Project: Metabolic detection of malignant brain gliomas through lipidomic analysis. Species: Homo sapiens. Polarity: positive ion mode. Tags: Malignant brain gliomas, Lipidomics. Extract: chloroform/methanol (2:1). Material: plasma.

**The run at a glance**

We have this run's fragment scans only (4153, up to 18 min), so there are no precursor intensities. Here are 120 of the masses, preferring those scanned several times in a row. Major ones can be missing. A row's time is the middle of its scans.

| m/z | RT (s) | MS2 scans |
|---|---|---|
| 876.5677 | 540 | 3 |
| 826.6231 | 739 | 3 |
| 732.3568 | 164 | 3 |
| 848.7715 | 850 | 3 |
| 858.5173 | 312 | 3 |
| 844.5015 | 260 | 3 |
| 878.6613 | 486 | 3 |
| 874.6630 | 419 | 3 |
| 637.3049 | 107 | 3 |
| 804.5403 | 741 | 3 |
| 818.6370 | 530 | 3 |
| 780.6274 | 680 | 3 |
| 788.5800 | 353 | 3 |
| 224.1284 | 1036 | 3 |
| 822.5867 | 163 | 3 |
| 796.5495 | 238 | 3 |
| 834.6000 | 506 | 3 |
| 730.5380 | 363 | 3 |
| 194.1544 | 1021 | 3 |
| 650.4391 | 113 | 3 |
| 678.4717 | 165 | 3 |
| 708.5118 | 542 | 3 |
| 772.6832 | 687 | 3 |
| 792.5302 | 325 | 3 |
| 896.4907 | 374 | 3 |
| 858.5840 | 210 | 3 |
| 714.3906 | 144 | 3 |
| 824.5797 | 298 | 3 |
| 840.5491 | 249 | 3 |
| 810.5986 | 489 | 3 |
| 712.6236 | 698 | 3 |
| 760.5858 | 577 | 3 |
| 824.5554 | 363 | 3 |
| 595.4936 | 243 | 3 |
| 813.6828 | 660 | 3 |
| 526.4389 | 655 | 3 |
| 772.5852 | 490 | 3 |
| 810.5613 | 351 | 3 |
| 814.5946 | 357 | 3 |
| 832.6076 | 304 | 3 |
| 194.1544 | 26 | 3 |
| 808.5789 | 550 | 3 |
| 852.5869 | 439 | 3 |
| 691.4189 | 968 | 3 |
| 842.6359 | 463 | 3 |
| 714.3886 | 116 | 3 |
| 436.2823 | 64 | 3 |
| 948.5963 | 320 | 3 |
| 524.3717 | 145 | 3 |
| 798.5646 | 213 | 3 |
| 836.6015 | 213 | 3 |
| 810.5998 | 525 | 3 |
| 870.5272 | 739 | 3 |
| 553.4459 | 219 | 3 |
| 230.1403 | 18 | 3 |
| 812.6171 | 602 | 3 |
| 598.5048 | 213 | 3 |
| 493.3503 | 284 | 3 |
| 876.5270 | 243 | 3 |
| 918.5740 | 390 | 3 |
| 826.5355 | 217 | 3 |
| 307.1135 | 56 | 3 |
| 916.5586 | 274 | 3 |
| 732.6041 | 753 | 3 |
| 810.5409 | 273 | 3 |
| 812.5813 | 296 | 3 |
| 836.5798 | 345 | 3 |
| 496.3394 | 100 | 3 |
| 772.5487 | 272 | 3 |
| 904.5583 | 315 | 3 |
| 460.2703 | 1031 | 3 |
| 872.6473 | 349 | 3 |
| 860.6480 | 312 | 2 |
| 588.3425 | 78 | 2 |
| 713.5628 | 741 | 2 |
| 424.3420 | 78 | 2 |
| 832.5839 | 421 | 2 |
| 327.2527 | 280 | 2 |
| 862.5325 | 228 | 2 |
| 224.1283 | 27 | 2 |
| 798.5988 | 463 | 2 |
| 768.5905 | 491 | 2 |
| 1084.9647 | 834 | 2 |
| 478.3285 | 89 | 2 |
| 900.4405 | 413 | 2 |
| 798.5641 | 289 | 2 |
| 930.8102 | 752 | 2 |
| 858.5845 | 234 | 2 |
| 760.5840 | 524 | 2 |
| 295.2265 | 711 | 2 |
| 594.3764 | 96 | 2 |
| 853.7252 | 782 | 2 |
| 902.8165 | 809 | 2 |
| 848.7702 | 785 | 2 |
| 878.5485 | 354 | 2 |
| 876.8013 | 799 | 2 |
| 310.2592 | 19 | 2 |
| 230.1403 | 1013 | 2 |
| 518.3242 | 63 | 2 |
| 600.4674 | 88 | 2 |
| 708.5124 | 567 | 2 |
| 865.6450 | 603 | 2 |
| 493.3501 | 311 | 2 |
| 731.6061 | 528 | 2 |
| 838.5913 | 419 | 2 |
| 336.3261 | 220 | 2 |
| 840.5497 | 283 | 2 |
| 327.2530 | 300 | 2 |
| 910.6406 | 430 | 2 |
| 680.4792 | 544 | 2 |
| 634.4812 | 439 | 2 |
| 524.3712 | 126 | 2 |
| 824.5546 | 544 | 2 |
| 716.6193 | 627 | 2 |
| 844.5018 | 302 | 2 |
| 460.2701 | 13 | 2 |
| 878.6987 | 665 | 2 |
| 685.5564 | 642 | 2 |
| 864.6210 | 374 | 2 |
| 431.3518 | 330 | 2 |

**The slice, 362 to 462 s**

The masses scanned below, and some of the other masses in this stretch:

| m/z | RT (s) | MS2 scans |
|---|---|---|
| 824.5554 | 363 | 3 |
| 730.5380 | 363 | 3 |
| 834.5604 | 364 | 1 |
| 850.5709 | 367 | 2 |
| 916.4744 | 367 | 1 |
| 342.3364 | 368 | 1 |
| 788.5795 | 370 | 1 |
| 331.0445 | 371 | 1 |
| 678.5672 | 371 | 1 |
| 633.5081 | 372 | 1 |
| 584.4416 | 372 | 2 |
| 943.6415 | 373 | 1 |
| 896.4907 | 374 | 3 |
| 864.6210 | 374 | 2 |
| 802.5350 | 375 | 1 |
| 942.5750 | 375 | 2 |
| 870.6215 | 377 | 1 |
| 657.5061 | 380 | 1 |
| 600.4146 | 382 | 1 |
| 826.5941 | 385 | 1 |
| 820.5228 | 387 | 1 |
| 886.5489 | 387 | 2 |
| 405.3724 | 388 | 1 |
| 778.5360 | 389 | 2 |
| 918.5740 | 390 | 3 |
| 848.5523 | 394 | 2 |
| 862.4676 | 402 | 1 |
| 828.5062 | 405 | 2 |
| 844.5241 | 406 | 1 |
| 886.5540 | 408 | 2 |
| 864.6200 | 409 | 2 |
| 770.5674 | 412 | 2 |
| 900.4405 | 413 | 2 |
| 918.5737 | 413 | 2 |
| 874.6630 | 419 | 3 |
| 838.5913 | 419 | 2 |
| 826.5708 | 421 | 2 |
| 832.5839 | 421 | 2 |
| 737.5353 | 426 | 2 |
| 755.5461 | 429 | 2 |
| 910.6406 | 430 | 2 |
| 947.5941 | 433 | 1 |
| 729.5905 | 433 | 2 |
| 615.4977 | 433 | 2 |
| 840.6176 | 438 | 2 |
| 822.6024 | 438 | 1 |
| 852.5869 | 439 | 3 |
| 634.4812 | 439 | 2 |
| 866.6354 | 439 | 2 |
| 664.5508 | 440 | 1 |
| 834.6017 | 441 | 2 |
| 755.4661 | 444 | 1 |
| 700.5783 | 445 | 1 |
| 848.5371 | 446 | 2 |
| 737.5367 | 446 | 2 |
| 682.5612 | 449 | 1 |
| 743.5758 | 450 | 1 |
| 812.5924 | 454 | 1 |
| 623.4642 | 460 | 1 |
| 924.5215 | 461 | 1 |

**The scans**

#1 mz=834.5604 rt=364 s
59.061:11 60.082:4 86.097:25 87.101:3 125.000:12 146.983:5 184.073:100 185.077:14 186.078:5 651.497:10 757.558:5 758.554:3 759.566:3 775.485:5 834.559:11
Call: The ion is C45H82NNaO9P+. (p = 0.96). Class: Glycerophospholipids. Another ion of the same compound would help confirm this.
Peak formulas, by exact mass: 86.097 C5H12N+; 146.983 C2H5NaO4P+; 834.559 C45H82NNaO9P+ (precursor)

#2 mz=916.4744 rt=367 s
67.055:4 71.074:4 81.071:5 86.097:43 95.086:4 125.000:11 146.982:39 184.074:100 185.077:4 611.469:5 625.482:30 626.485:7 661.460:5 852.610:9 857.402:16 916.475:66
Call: Mass differences fit C3H9N to 857.402. Small ions: 86.097 C5H12N+, 81.071 C6H9+.

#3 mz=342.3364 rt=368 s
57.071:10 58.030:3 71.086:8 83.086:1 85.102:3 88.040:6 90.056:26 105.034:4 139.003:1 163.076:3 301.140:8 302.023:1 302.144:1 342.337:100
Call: Ion C21H44NO2+, likely [M+H]+ of C21H43NO2; structure open. (p = 0.83).
Peak formulas, by exact mass: 57.071 C4H9+; 58.030 C2H4NO+; 71.086 C5H11+; 85.102 C6H13+; 88.040 C3H6NO2+; 90.056 C3H8NO2+; 342.337 C21H44NO2+ (precursor)

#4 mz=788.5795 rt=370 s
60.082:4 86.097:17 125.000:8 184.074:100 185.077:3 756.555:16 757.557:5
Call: Best ion formula, uncertain: C43H83NO9P+.
Peak formulas, by exact mass: 86.097 C5H12N+; 125.000 C2H6O4P+; 756.555 C42H79NO8P+ (CH4O lost)

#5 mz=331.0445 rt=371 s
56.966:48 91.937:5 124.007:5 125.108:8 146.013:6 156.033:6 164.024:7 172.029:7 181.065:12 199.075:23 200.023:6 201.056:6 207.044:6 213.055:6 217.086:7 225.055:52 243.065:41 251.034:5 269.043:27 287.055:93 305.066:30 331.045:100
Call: Mass differences fit CO2 to 287.055. Small ions: 125.108 C7H13N2+.

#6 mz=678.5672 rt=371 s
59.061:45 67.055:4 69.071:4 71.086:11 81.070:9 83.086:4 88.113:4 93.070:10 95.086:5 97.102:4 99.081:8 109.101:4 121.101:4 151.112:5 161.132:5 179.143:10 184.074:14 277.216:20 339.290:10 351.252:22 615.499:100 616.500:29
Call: Best ion formula, uncertain: C41H76NO6+.
Peak formulas, by exact mass: 69.071 C5H9+; 71.086 C5H11+; 81.070 C6H9+; 83.086 C6H11+; 93.070 C7H9+; 95.086 C7H11+; 99.081 C6H11O+; 109.101 C8H13+; 151.112 C10H15O+; 161.132 C12H17+; 179.143 C12H19O+; 277.216 C18H29O2+; 339.290 C21H39O3+; 615.499 C39H67O5+

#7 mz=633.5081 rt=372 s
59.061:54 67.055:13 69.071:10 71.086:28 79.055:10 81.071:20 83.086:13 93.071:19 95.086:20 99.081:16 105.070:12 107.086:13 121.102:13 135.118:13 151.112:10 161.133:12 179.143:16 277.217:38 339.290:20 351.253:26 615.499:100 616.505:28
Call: Best ion formula, uncertain: C39H69O6+.
Peak formulas, by exact mass: 67.055 C5H7+; 69.071 C5H9+; 71.086 C5H11+; 79.055 C6H7+; 81.071 C6H9+; 83.086 C6H11+; 93.071 C7H9+; 95.086 C7H11+; 99.081 C6H11O+; 105.070 C8H9+; 107.086 C8H11+; 121.102 C9H13+; 135.118 C10H15+; 151.112 C10H15O+; 161.133 C12H17+; 179.143 C12H19O+; 277.217 C18H29O2+; 339.290 C21H39O3+; 351.253 C21H35O4+; 615.499 C39H67O5+ (H2O lost)

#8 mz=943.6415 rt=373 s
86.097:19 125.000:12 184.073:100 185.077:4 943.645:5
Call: Best ion formula, uncertain: C50H92N2O12P+. (p = 0.60).
Peak formulas, by exact mass: 86.097 C5H12N+; 125.000 C2H6O4P+; 943.645 C50H92N2O12P+ (precursor)

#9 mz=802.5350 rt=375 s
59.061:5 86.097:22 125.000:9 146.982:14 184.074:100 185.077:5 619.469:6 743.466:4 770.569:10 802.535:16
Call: Best ion formula, uncertain: C44H78NNaO8P+. (p = 0.87). Class: Glycerophospholipids.
Peak formulas, by exact mass: 86.097 C5H12N+; 146.982 C2H5NaO4P+; 802.535 C44H78NNaO8P+ (precursor)

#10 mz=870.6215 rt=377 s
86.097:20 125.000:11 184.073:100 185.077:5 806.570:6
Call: Probably PC 40:4;O2, C48H88NO10P, as [M+H]+. (p = 0.89).
Peak formulas, by exact mass: 86.097 C5H12N+; 125.000 C2H6O4P+; 806.570 C46H81NO8P+

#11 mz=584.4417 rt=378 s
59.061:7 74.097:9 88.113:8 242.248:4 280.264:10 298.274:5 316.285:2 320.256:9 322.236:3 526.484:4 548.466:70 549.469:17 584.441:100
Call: Mass differences fit HCl to 548.466. Small ions: 88.113 C5H14N+, 74.097 C4H12N+, 59.061 C2H7N2+.

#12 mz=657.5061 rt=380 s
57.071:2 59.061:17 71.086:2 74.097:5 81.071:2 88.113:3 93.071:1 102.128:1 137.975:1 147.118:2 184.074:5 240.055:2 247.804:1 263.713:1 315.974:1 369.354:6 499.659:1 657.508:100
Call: Small ions: 147.118 C11H15+, 102.128 C6H16N+, 93.071 C7H9+, 88.113 C5H14N+, 81.071 C6H9+, 74.097 C4H12N+, 71.086 C5H11+, 59.061 C2H7N2+, 57.071 C4H9+.

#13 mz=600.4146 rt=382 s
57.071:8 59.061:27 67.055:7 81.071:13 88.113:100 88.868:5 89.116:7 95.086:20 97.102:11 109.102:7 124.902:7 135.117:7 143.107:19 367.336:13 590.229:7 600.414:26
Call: Small ions: 135.117 C10H15+, 109.102 C8H13+, 97.102 C7H13+, 95.086 C7H11+, 88.113 C5H14N+, 81.071 C6H9+, 67.055 C5H7+, 59.061 C2H7N2+, 57.071 C4H9+.

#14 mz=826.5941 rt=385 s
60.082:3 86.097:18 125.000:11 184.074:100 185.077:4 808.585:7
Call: Ion C46H85NO9P+, likely [M+H]+ of C46H84NO9P; structure open. (p = 0.87).
Peak formulas, by exact mass: 86.097 C5H12N+; 125.000 C2H6O4P+; 808.585 C46H83NO8P+ (H2O lost)

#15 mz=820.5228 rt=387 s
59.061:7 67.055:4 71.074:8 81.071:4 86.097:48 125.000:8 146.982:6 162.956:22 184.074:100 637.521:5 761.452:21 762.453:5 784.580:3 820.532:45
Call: Mass differences fit C3H9N to 761.452. Small ions: 86.097 C5H12N+, 59.061 C2H7N2+.

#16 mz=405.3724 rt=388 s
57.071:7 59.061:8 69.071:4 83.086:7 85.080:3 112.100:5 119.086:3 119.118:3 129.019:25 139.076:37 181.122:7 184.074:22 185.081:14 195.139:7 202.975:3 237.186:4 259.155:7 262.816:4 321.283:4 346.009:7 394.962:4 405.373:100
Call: Small ions: 119.118 C5H15N2O+, 119.086 C9H11+, 83.086 C6H11+, 69.071 C5H9+, 59.061 C2H7N2+, 57.071 C4H9+.

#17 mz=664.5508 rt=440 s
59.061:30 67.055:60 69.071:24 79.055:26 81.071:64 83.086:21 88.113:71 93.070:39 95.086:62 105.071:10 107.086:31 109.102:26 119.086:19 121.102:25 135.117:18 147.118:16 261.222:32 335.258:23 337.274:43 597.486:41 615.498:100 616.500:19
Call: The ion is C40H74NO6+. (p = 0.92).
Peak formulas, by exact mass: 67.055 C5H7+; 69.071 C5H9+; 79.055 C6H7+; 81.071 C6H9+; 83.086 C6H11+; 93.070 C7H9+; 95.086 C7H11+; 105.071 C8H9+; 107.086 C8H11+; 109.102 C8H13+; 119.086 C9H11+; 121.102 C9H13+; 135.117 C10H15+; 147.118 C11H15+; 261.222 C18H29O+; 335.258 C21H35O3+; 337.274 C21H37O3+; 615.498 C39H67O5+

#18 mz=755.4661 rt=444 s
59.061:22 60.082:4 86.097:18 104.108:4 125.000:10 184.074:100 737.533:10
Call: Small ions: 86.097 C5H12N+, 59.061 C2H7N2+.

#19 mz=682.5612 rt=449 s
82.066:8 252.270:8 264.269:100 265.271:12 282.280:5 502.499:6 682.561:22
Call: Best ion formula, uncertain: C40H76NO7+. Another ion of the same compound would help confirm this. (p = 0.70).
Peak formulas, by exact mass: 82.066 C5H8N+; 252.270 C17H34N+; 264.269 C18H34N+; 282.280 C18H36NO+; 502.499 C34H64NO+ (C6H12O6 lost); 682.561 C40H76NO7+ (precursor)

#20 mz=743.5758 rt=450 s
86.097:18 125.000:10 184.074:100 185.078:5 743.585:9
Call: A weak lead: PC O-34:3, C42H80NO7P, [M+H]+. What was isolated is the M+1 isotope of that ion. (p = 0.69)

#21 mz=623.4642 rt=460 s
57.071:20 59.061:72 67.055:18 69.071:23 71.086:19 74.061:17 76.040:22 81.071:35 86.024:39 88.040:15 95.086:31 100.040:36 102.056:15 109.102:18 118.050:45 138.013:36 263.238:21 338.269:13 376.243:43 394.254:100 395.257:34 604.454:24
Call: Small ions: 118.050 C4H8NO3+, 109.102 C8H13+, 102.056 C4H8NO2+, 100.040 C4H6NO2+, 95.086 C7H11+, 88.040 C3H6NO2+, 86.024 C3H4NO2+, 81.071 C6H9+, 76.040 C2H6NO2+, 74.061 C3H8NO+, 71.086 C5H11+, 69.071 C5H9+, 67.055 C5H7+, 59.061 C2H7N2+, 57.071 C4H9+.

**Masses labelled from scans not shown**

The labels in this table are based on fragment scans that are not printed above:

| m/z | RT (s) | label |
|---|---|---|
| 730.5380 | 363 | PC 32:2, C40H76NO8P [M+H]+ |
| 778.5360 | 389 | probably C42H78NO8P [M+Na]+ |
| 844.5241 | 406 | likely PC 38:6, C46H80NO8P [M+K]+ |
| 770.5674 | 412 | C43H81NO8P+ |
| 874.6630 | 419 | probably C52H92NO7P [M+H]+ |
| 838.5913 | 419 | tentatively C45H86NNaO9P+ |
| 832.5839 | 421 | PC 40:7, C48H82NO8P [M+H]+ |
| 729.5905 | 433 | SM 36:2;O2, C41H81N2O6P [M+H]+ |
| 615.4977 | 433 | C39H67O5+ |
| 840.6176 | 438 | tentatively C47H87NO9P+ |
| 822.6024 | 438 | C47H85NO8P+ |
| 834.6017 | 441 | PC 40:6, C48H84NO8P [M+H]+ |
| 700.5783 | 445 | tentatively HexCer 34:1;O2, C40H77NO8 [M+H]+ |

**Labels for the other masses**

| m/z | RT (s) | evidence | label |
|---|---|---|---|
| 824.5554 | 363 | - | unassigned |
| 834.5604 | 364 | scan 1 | probably C45H82NNaO9P+ |
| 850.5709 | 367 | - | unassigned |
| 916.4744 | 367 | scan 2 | unassigned |
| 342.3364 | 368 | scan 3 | probably C21H43NO2 [M+H]+ |
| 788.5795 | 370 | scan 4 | tentatively C43H83NO9P+ |
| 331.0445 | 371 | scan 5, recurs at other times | unassigned (perhaps background, or a peak's tail) |
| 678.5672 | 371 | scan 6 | tentatively C41H76NO6+ |
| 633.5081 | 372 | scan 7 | tentatively C39H69O6+ |
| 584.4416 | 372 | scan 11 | unassigned |
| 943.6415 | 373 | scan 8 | tentatively C50H92N2O12P+ |
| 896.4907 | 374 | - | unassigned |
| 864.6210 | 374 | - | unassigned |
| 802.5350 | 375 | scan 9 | tentatively C44H78NNaO8P+ |
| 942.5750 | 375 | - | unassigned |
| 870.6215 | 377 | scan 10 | likely PC 40:4;O2, C48H88NO10P [M+H]+ |
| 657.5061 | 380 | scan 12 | unassigned |
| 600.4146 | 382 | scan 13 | unassigned |
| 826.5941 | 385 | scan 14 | probably C46H84NO9P [M+H]+ |
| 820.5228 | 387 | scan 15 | unassigned |
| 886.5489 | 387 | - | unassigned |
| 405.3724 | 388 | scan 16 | unassigned |
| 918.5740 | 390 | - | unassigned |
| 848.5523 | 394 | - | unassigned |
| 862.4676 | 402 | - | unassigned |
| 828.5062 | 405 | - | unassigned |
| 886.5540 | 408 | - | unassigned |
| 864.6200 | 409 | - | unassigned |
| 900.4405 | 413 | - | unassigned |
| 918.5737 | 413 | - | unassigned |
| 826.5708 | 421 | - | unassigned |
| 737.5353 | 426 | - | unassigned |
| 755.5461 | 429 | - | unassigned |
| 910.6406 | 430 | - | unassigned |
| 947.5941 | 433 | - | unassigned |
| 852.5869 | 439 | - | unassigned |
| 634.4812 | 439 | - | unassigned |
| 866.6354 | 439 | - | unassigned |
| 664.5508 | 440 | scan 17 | C40H74NO6+ |
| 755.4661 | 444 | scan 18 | unassigned |
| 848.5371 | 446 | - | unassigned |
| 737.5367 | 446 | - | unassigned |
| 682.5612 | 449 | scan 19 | tentatively C40H76NO7+ |
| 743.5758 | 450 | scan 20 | perhaps an isotope peak of C42H81NO7P+ |
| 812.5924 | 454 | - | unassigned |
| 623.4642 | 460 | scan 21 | unassigned |
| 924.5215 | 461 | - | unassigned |